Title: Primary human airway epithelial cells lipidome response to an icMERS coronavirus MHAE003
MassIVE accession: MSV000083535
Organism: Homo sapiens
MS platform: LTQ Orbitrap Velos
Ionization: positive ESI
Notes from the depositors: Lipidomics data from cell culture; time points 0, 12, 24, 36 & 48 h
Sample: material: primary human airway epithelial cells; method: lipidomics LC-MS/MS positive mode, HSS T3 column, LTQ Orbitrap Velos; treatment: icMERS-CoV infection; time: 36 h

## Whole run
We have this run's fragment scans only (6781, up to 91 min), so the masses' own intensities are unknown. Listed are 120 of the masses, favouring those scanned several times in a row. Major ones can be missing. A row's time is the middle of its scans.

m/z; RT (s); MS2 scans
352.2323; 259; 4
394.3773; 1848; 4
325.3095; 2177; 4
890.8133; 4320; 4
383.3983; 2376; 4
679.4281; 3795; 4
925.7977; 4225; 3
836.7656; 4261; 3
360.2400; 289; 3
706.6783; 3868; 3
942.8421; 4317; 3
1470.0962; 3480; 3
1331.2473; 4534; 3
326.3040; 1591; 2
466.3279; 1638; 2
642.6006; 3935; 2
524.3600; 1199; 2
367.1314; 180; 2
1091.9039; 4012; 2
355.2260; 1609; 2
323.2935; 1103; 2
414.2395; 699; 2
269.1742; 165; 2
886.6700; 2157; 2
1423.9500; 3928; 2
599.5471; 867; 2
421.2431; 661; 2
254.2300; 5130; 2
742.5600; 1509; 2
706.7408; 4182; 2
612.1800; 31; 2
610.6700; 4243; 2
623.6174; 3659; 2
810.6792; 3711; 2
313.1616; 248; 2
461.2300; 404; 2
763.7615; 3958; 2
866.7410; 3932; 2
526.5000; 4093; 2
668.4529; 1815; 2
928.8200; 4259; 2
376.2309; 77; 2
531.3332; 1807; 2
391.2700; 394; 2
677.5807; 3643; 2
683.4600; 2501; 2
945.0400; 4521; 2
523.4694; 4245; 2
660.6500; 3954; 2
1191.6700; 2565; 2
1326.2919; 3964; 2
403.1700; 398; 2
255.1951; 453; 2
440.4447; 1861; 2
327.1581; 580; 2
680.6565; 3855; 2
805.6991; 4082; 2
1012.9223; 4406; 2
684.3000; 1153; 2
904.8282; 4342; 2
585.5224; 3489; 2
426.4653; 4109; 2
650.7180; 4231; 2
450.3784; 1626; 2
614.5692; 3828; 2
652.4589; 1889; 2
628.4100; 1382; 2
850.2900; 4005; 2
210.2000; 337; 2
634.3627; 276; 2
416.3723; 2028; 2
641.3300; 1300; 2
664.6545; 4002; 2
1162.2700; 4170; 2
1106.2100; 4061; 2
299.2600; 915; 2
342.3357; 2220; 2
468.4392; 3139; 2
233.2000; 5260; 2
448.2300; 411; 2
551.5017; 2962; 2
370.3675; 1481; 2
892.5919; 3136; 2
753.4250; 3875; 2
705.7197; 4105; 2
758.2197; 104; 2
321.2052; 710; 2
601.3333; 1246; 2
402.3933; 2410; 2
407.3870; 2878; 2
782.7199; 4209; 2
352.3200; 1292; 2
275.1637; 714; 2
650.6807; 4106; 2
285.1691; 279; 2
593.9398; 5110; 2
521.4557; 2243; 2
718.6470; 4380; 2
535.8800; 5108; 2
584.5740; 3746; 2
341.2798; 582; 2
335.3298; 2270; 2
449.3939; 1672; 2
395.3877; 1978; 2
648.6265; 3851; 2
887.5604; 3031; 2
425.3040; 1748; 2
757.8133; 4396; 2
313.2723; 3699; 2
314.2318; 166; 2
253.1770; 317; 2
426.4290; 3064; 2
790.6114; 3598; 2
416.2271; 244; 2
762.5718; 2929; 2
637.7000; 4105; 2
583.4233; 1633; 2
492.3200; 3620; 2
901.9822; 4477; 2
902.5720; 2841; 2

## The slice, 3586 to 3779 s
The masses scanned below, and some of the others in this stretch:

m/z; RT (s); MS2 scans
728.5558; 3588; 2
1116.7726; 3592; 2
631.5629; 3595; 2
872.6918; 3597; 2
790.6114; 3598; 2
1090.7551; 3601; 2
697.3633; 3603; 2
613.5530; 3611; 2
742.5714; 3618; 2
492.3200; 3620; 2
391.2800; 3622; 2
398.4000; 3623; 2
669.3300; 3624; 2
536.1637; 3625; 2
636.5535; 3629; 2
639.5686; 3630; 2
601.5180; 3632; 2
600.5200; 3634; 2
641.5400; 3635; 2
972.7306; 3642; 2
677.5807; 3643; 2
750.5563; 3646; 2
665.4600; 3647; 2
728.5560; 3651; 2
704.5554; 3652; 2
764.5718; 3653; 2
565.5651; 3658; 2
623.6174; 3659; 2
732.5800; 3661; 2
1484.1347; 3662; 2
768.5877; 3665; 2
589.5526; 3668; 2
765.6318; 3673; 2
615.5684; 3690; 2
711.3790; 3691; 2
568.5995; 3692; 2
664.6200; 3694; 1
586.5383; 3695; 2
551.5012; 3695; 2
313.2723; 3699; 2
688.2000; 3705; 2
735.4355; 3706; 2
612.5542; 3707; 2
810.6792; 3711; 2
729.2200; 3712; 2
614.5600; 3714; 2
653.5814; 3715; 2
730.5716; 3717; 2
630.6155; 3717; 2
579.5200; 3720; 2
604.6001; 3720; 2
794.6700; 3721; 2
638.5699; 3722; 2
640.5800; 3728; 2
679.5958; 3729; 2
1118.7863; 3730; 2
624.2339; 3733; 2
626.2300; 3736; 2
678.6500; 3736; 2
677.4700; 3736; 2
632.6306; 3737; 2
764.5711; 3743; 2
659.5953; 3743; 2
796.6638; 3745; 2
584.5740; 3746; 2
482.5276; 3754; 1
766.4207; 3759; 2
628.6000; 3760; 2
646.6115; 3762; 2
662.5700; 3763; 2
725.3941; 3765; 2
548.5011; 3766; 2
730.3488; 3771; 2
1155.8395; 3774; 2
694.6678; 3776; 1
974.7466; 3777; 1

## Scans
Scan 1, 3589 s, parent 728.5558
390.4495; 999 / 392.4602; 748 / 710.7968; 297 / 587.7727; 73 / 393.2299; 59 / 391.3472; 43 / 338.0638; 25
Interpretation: Ion formula C41H79NO7P+; adduct and structure open. A better scan would help confirm this. Much of the strong signal is not assigned to this ion.

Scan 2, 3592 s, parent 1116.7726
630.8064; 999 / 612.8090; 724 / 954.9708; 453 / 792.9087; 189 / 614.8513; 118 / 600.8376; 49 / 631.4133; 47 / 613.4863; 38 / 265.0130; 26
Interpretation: Best ion formula, uncertain: C60H110NO17+. A better scan would help confirm this. Much of the strong signal is not assigned to this ion.

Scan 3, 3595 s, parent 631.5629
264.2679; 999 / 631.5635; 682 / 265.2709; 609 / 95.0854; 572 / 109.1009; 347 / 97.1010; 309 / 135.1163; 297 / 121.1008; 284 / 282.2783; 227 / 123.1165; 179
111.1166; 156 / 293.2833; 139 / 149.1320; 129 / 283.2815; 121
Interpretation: Best ion formula, uncertain: C41H75O4+. A better scan would help confirm this.
Peaks:
95.0854 C7H11+
97.1010 C7H13+
109.1009 C8H13+
111.1166 C8H15+
121.1008 C9H13+
123.1165 C9H15+
135.1163 C10H15+
149.1320 C11H17+
293.2833 C20H37O+
631.5635 precursor

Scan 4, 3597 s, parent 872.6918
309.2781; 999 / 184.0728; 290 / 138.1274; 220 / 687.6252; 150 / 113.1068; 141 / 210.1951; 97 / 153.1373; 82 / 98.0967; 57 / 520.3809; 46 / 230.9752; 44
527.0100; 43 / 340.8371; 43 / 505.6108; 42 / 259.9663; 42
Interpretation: By mass alone: 138.1274 C9H16N+, 113.1068 C6H13N2+, 98.0967 C6H12N+.

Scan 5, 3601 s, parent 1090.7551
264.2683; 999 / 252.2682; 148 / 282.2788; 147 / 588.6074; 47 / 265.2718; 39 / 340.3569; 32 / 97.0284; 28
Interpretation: [M+H-H2O]+ of C58H109NO18; a weak lead is CCCCCCCCCCCCCC=CC(O)C(COC1OC(COC2OC(CO)C(OC3OC(CO)C(O)C(O)C3O)C(O)C2O)C(O)C(O)C1O)NC(=O)CCCCCCCCCCCCCCCCCCCCC or something close to it. Class: Sphingolipids.
Ranked candidates for C58H109NO18 [M+H-H2O]+:
CCCCCCCCCCCCCC=CC(O)C(COC1OC(CO)C(OC2OC(CO)C(OC3OC(CO)C(O)C(O)C3O)C(O)C2O)C(O)C1O)NC(=O)CCCCCCCCCCCCCCCCCCCCC: 0.05
CCCCCCCCCCCCCC=CC(O)C(COC1OC(COC2OC(CO)C(OC3OC(CO)C(O)C(O)C3O)C(O)C2O)C(O)C(O)C1O)NC(=O)CCCCCCCCCCCCCCCCCCCCC: 0.05
none of these: 0.90
Peaks:
252.2682 C17H34N+
264.2683 C18H34N+
282.2788 C18H36NO+

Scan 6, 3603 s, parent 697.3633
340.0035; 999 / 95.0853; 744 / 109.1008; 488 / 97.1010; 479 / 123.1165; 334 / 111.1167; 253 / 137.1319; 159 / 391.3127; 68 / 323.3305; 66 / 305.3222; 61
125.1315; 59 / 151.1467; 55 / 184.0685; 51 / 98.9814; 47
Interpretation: By mass alone: 137.1319 C10H17+, 125.1315 C9H17+, 123.1165 C9H15+, 111.1167 C8H15+, 109.1008 C8H13+, 97.1010 C7H13+, 95.0853 C7H11+.

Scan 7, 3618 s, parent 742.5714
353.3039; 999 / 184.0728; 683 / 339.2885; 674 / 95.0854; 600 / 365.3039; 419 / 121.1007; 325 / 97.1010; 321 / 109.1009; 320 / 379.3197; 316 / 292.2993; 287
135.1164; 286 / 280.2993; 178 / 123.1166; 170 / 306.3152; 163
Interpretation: Lipid: PC O-34:3 (C42H80NO7P, [M+H]+). Sum composition; the individual chains are not resolved.
Peaks:
95.0854 C7H11+
97.1010 C7H13+
109.1009 C8H13+
121.1007 C9H13+
123.1166 C9H15+
135.1164 C10H15+
184.0728 C5H15NO4P+
280.2993 C19H38N+
292.2993 C20H38N+
306.3152 C21H40N+
339.2885 C21H39O3+
353.3039 C22H41O3+
365.3039 C23H41O3+
379.3197 C24H43O3+

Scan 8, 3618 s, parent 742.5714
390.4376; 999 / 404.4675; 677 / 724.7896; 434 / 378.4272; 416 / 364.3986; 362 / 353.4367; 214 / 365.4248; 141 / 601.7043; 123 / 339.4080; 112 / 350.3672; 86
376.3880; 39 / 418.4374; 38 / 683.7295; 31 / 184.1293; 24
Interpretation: Best ion formula, uncertain: C42H81NO7P+. Much of the strong signal is not assigned to this ion.

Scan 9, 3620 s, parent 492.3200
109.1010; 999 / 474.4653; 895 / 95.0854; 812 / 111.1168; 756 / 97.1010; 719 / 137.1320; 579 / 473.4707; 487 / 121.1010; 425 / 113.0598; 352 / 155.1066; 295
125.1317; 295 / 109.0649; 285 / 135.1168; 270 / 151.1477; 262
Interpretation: By mass alone: 155.1066 C9H15O2+, 151.1477 C11H19+, 137.1320 C10H17+, 135.1168 C10H15+, 125.1317 C9H17+, 121.1010 C9H13+, 113.0598 C6H9O2+, 111.1168 C8H15+, 109.1010 C8H13+, 109.0649 C7H9O+, 97.1010 C7H13+, 95.0854 C7H11+.

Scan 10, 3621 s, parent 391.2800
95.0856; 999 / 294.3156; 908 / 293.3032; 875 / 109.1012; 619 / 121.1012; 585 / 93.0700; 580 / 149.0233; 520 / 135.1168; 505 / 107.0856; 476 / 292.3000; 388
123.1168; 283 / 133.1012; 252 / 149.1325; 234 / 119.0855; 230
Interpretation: Best ion formula, uncertain: C24H39O4+.
Peaks:
93.0700 C7H9+
95.0856 C7H11+
107.0856 C8H11+
109.1012 C8H13+
119.0855 C9H11+
121.1012 C9H13+
123.1168 C9H15+
133.1012 C10H13+
135.1168 C10H15+
149.0233 C8H5O3+
149.1325 C11H17+

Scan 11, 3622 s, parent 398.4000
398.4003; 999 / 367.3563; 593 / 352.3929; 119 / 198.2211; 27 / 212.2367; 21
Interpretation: Likely formula C25H51NO2 ([M+H]+, ion C25H52NO2+).
Ranked candidates for C25H51NO2 [M+H]+:
CCCCCCCCCCCCCCCCCCCCCC(=O)N(C)CCO (in silico): 0.10
none of these: 0.90
Peaks:
198.2211 C13H28N+
352.3929 C24H50N+ (loss of CH2O2)
367.3563 C24H47O2+ (loss of CH5N)
398.4003 precursor

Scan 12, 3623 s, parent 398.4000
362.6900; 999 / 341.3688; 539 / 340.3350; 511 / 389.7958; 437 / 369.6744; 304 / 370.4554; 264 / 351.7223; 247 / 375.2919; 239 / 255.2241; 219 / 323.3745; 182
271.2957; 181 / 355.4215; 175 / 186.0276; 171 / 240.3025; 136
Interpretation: Ion formula C25H52NO2+; adduct and structure open. A better scan would help confirm this. Much of the strong signal is not assigned to this ion.

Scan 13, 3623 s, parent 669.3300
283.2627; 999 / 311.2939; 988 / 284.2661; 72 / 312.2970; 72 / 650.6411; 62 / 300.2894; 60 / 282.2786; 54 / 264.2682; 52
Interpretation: Best ion formula, uncertain: C34H55O9P2+. The call may need more than this one scan.
Ranked candidates for C34H54O9P2 [M+H]+:
COP(=O)(OCC1(CO)COP(=O)(Oc2ccc(C(C)(C)C)cc2C(C)(C)C)OC1)Oc1ccc(C(C)(C)C)cc1C(C)(C)C (in silico): 0.10
none of these: 0.90
Peaks:
283.2627 C18H35O2+
311.2939 C20H39O2+

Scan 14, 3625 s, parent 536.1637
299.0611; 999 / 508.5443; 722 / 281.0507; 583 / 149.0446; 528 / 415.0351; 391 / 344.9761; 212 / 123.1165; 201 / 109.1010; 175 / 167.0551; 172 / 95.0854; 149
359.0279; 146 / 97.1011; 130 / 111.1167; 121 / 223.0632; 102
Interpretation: By mass alone: 123.1165 C9H15+, 111.1167 C8H15+, 109.1010 C8H13+, 97.1011 C7H13+, 95.0854 C7H11+.

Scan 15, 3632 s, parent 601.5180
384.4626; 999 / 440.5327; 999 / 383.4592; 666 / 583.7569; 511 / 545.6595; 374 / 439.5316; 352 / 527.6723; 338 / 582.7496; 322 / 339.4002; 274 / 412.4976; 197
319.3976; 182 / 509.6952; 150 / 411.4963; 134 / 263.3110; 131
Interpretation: Best ion formula, uncertain: C39H69O4+. A better scan would help confirm this. Much of the strong signal is not assigned to this ion.

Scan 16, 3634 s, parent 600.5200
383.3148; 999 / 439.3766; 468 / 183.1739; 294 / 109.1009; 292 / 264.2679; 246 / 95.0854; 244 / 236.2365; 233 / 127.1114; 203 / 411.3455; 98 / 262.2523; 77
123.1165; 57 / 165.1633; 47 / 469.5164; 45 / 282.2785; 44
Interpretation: Ion formula C35H70NO6+; adduct and structure open. Class: Glycerolipids.
Peaks:
95.0854 C7H11+
109.1009 C8H13+
123.1165 C9H15+
127.1114 C8H15O+
165.1633 C12H21+
183.1739 C12H23O+
236.2365 C16H30N+
262.2523 C18H32N+
264.2679 C18H34N+
282.2785 C18H36NO+
383.3148 C23H43O4+
411.3455 C25H47O4+ (loss of C10H23NO2)
439.3766 C27H51O4+ (loss of C8H19NO2)

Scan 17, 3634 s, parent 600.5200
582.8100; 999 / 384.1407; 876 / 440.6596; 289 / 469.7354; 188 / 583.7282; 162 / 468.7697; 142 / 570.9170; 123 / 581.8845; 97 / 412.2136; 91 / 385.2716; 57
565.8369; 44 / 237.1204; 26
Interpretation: Ion formula C35H70NO6+; adduct and structure open. A better scan would help confirm this. Much of the strong signal is not assigned to this ion.

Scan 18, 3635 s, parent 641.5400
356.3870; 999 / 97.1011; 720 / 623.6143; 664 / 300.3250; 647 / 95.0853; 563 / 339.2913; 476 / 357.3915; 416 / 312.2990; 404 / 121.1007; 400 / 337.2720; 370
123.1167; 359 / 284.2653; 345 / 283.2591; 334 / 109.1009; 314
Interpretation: Likely inorganic or metal-containing ion. A better scan would help confirm this.

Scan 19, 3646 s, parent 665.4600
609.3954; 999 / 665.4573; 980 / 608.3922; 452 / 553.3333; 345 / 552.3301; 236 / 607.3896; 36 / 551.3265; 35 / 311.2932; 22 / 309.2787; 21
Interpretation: Mass differences fit C4H8 to 609.3954. Ranked ion formulas (unconfirmed): C38H65O9+ 0.25.

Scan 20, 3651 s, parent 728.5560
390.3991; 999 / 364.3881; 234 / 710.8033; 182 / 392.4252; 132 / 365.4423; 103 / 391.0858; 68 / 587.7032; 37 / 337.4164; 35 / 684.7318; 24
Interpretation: Ion formula C41H79NO7P+; adduct and structure open. A better scan would help confirm this. Much of the strong signal is not assigned to this ion.

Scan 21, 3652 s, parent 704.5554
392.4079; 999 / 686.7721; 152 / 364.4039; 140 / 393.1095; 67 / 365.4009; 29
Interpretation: Ion formula C39H79NO7P+; adduct and structure open. A better scan would help confirm this.

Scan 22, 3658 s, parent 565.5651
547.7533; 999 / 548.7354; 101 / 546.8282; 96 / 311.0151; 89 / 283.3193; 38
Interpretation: Ion formula C36H73N2O2+; adduct and structure open. A better scan would help confirm this. Much of the strong signal is not assigned to this ion.

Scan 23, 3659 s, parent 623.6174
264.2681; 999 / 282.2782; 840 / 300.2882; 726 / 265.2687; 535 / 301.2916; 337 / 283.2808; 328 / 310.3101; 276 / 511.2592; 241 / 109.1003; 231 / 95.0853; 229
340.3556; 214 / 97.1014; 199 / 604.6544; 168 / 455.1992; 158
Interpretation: By mass alone: 109.1003 C8H13+, 97.1014 C7H13+, 95.0853 C7H11+.

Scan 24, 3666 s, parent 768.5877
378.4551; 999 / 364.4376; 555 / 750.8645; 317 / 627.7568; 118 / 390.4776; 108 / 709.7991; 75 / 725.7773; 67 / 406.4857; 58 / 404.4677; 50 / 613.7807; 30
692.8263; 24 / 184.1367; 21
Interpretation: Best ion formula, uncertain: C44H83NO7P+. A better scan would help confirm this. Much of the strong signal is not assigned to this ion.

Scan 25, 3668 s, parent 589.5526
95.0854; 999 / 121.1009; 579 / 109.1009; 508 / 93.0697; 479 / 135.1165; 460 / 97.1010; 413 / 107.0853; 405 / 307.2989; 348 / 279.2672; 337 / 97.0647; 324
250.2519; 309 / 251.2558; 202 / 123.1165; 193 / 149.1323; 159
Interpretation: Likely formula C39H72O3 ([M+H]+, ion C39H73O3+).
Peaks:
93.0697 C7H9+
95.0854 C7H11+
97.0647 C6H9O+
97.1010 C7H13+
107.0853 C8H11+
109.1009 C8H13+
121.1009 C9H13+
123.1165 C9H15+
135.1165 C10H15+
149.1323 C11H17+
279.2672 C19H35O+
307.2989 C21H39O+

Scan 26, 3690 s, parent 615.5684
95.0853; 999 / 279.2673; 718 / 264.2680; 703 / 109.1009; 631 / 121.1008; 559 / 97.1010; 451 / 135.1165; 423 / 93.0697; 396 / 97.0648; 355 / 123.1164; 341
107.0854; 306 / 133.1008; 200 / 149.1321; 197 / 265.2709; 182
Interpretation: By mass alone: 149.1321 C11H17+, 135.1165 C10H15+, 133.1008 C10H13+, 123.1164 C9H15+, 121.1008 C9H13+, 109.1009 C8H13+, 107.0854 C8H11+, 97.1010 C7H13+, 95.0853 C7H11+, 93.0697 C7H9+. Ranked ion formulas (unconfirmed): C36H75N2O5+ 0.09.

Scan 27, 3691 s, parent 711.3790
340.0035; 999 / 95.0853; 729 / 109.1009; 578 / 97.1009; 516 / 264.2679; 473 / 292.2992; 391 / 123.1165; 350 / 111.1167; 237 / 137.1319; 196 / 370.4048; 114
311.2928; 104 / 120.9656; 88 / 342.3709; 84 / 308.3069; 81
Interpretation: By mass alone: 137.1319 C10H17+, 123.1165 C9H15+, 111.1167 C8H15+, 109.1009 C8H13+, 97.1009 C7H13+, 95.0853 C7H11+.

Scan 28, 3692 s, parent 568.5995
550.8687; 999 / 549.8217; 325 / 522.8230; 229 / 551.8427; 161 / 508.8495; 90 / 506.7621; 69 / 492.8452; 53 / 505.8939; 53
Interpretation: Best ion formula, uncertain: C37H78NO2+. A better scan would help confirm this.

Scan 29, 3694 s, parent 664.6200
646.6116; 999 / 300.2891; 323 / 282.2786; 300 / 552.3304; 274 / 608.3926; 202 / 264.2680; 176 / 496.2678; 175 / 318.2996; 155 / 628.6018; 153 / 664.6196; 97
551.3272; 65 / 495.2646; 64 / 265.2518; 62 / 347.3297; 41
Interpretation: Tentatively the lipid Cer 42:2;O3 (C42H81NO4, [M+H]+).
Peaks:
264.2680 C18H34N+
265.2518 C18H33O+
282.2786 C18H36NO+
300.2891 C18H38NO2+
318.2996 C18H40NO3+
347.3297 C24H43O+
628.6018 C42H78NO2+ (loss of 2 H2O)
646.6116 C42H80NO3+ (loss of H2O)
664.6196 precursor

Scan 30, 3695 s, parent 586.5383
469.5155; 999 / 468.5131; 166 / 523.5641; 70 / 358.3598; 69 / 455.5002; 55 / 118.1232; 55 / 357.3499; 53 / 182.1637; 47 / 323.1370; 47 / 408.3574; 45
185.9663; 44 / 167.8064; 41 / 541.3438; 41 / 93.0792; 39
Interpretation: Best ion formula, uncertain: C35H72NO5+. A better scan would help confirm this.

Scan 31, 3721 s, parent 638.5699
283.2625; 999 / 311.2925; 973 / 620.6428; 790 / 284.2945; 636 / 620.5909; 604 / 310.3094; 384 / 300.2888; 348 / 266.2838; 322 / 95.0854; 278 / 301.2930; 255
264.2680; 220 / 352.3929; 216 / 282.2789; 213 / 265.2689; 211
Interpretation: Ion formula C39H76NO5+; adduct and structure open.
Peaks:
95.0854 C7H11+
264.2680 C18H34N+
266.2838 C18H36N+
282.2789 C18H36NO+
283.2625 C18H35O2+
284.2945 C18H38NO+
300.2888 C18H38NO2+
310.3094 C20H40NO+
311.2925 C20H39O2+
352.3929 C24H50N+

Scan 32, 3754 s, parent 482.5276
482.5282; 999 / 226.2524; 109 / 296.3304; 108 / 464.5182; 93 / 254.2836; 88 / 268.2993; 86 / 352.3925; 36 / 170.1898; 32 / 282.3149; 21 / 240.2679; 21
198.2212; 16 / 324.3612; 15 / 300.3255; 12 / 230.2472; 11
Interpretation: Likely formula C32H67NO ([M+H]+, ion C32H68NO+). Class: Organonitrogen compounds.
Ranked candidates for C32H67NO [M+H]+:
CCCCCCCCCCCCCCCCCC[NH+]([O-])CCCCCCCCCCCCCC (in silico): 0.07
N,N-dihexadecylhydroxylamine, CCCCCCCCCCCCCCCCN(O)CCCCCCCCCCCCCCCC: 0.06
none of these: 0.87
Peaks:
170.1898 C11H24N+
198.2212 C13H28N+
226.2524 C15H32N+
230.2472 C14H32NO+
240.2679 C16H34N+
254.2836 C17H36N+
268.2993 C18H38N+
282.3149 C19H40N+
296.3304 C20H42N+ (loss of C12H26O)
300.3255 C19H42NO+ (loss of C13H26)
324.3612 C22H46N+ (loss of C10H22O)
352.3925 C24H50N+ (loss of C8H18O)
464.5182 C32H66N+ (loss of H2O)
482.5282 precursor

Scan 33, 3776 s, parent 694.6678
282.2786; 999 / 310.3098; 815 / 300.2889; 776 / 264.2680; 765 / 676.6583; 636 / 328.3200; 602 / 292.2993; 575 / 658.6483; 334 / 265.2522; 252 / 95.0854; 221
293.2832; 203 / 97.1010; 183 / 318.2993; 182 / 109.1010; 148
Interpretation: Likely formula C44H87NO4 ([M+H]+, ion C44H88NO4+). Class: Sphingolipids.
Peaks:
95.0854 C7H11+
97.1010 C7H13+
109.1010 C8H13+
264.2680 C18H34N+
265.2522 C18H33O+
282.2786 C18H36NO+
292.2993 C20H38N+
293.2832 C20H37O+
300.2889 C18H38NO2+
310.3098 C20H40NO+
318.2993 C18H40NO3+
328.3200 C20H42NO2+
658.6483 C44H84NO2+ (loss of 2 H2O)
676.6583 C44H86NO3+ (loss of H2O)

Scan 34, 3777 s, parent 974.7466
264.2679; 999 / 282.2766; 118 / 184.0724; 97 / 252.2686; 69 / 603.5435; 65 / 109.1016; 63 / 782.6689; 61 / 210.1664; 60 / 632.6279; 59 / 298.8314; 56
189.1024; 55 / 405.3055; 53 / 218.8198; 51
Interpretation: Likely formula C54H103NO13 ([M+H]+, ion C54H104NO13+). Class: Sphingolipids.
Peaks:
109.1016 C8H13+
252.2686 C17H34N+
264.2679 C18H34N+

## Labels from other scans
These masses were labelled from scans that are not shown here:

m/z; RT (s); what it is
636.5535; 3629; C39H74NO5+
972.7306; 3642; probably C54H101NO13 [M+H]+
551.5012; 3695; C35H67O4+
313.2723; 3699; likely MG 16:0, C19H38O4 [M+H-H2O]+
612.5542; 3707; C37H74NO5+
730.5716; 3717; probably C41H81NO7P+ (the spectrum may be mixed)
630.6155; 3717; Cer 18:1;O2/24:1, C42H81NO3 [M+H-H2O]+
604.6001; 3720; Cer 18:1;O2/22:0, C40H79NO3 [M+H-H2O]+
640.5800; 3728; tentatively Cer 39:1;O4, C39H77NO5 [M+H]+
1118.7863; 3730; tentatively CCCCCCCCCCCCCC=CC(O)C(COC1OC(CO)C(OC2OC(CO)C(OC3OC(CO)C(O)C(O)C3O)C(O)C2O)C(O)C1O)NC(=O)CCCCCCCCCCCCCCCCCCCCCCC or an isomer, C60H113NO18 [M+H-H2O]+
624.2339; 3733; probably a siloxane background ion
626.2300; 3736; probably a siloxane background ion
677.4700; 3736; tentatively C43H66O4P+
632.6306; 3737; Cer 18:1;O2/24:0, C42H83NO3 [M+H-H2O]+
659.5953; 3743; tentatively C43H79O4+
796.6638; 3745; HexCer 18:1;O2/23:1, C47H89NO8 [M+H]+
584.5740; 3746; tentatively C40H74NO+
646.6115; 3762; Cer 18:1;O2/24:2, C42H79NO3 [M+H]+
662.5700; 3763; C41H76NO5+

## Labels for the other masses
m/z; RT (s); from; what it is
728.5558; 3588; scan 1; probably C41H79NO7P+ (the spectrum may be mixed)
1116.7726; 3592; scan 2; tentatively C60H110NO17+ (the spectrum may be mixed)
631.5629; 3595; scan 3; tentatively C41H75O4+
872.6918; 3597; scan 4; unlabelled
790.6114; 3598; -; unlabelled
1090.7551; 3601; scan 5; tentatively CCCCCCCCCCCCCC=CC(O)C(COC1OC(COC2OC(CO)C(OC3OC(CO)C(O)C(O)C3O)C(O)C2O)C(O)C(O)C1O)NC(=O)CCCCCCCCCCCCCCCCCCCCC or an isomer, C58H109NO18 [M+H-H2O]+
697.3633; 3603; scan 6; unlabelled
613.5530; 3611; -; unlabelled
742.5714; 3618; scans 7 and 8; PC O-34:3, C42H80NO7P [M+H]+
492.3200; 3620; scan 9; unlabelled
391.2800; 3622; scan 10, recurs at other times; tentatively C24H39O4+ (perhaps background, or a peak's tail)
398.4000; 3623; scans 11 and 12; probably C25H51NO2 [M+H]+
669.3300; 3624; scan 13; tentatively C34H55O9P2+
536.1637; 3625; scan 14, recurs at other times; unlabelled (perhaps background, or a peak's tail)
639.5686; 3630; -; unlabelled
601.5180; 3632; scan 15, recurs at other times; tentatively C39H69O4+ (the spectrum may be mixed) (perhaps background, or a peak's tail)
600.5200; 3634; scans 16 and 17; C35H70NO6+
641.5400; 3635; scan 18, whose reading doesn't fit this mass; unlabelled
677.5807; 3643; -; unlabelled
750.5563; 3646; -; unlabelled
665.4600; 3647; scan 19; unlabelled
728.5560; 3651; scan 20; probably C41H79NO7P+ (the spectrum may be mixed)
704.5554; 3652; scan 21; probably C39H79NO7P+
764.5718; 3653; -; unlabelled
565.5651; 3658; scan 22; probably C36H73N2O2+ (the spectrum may be mixed)
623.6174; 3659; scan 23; unlabelled
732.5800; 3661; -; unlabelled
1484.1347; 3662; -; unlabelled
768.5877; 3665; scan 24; tentatively C44H83NO7P+ (the spectrum may be mixed)
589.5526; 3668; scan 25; probably C39H72O3 [M+H]+
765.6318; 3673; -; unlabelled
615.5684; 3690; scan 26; unlabelled
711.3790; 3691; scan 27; unlabelled
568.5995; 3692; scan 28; tentatively C37H78NO2+
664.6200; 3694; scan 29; tentatively Cer 42:2;O3, C42H81NO4 [M+H]+
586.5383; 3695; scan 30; tentatively C35H72NO5+
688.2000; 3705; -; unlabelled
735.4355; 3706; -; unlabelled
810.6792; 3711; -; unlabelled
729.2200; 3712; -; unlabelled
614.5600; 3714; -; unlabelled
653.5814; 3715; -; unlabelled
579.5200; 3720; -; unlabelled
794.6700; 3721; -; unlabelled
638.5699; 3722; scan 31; C39H76NO5+
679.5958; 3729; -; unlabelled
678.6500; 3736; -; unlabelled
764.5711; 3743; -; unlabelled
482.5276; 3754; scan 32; probably C32H67NO [M+H]+
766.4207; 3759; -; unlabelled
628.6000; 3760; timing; probably [M+H-H2O]+ of the molecule that gives 646.6115 (Cer 18:1;O2/24:2)
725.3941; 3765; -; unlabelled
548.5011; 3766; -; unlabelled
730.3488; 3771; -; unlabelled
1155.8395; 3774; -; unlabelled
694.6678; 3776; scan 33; probably C44H87NO4 [M+H]+
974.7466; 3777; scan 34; probably C54H103NO13 [M+H]+

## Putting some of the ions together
- At 3762 s, 2 masses probably come from one molecule, Cer 18:1;O2/24:2 (C42H79NO3): 646.6115 [M+H]+ and 628.6000 [M+H-H2O]+.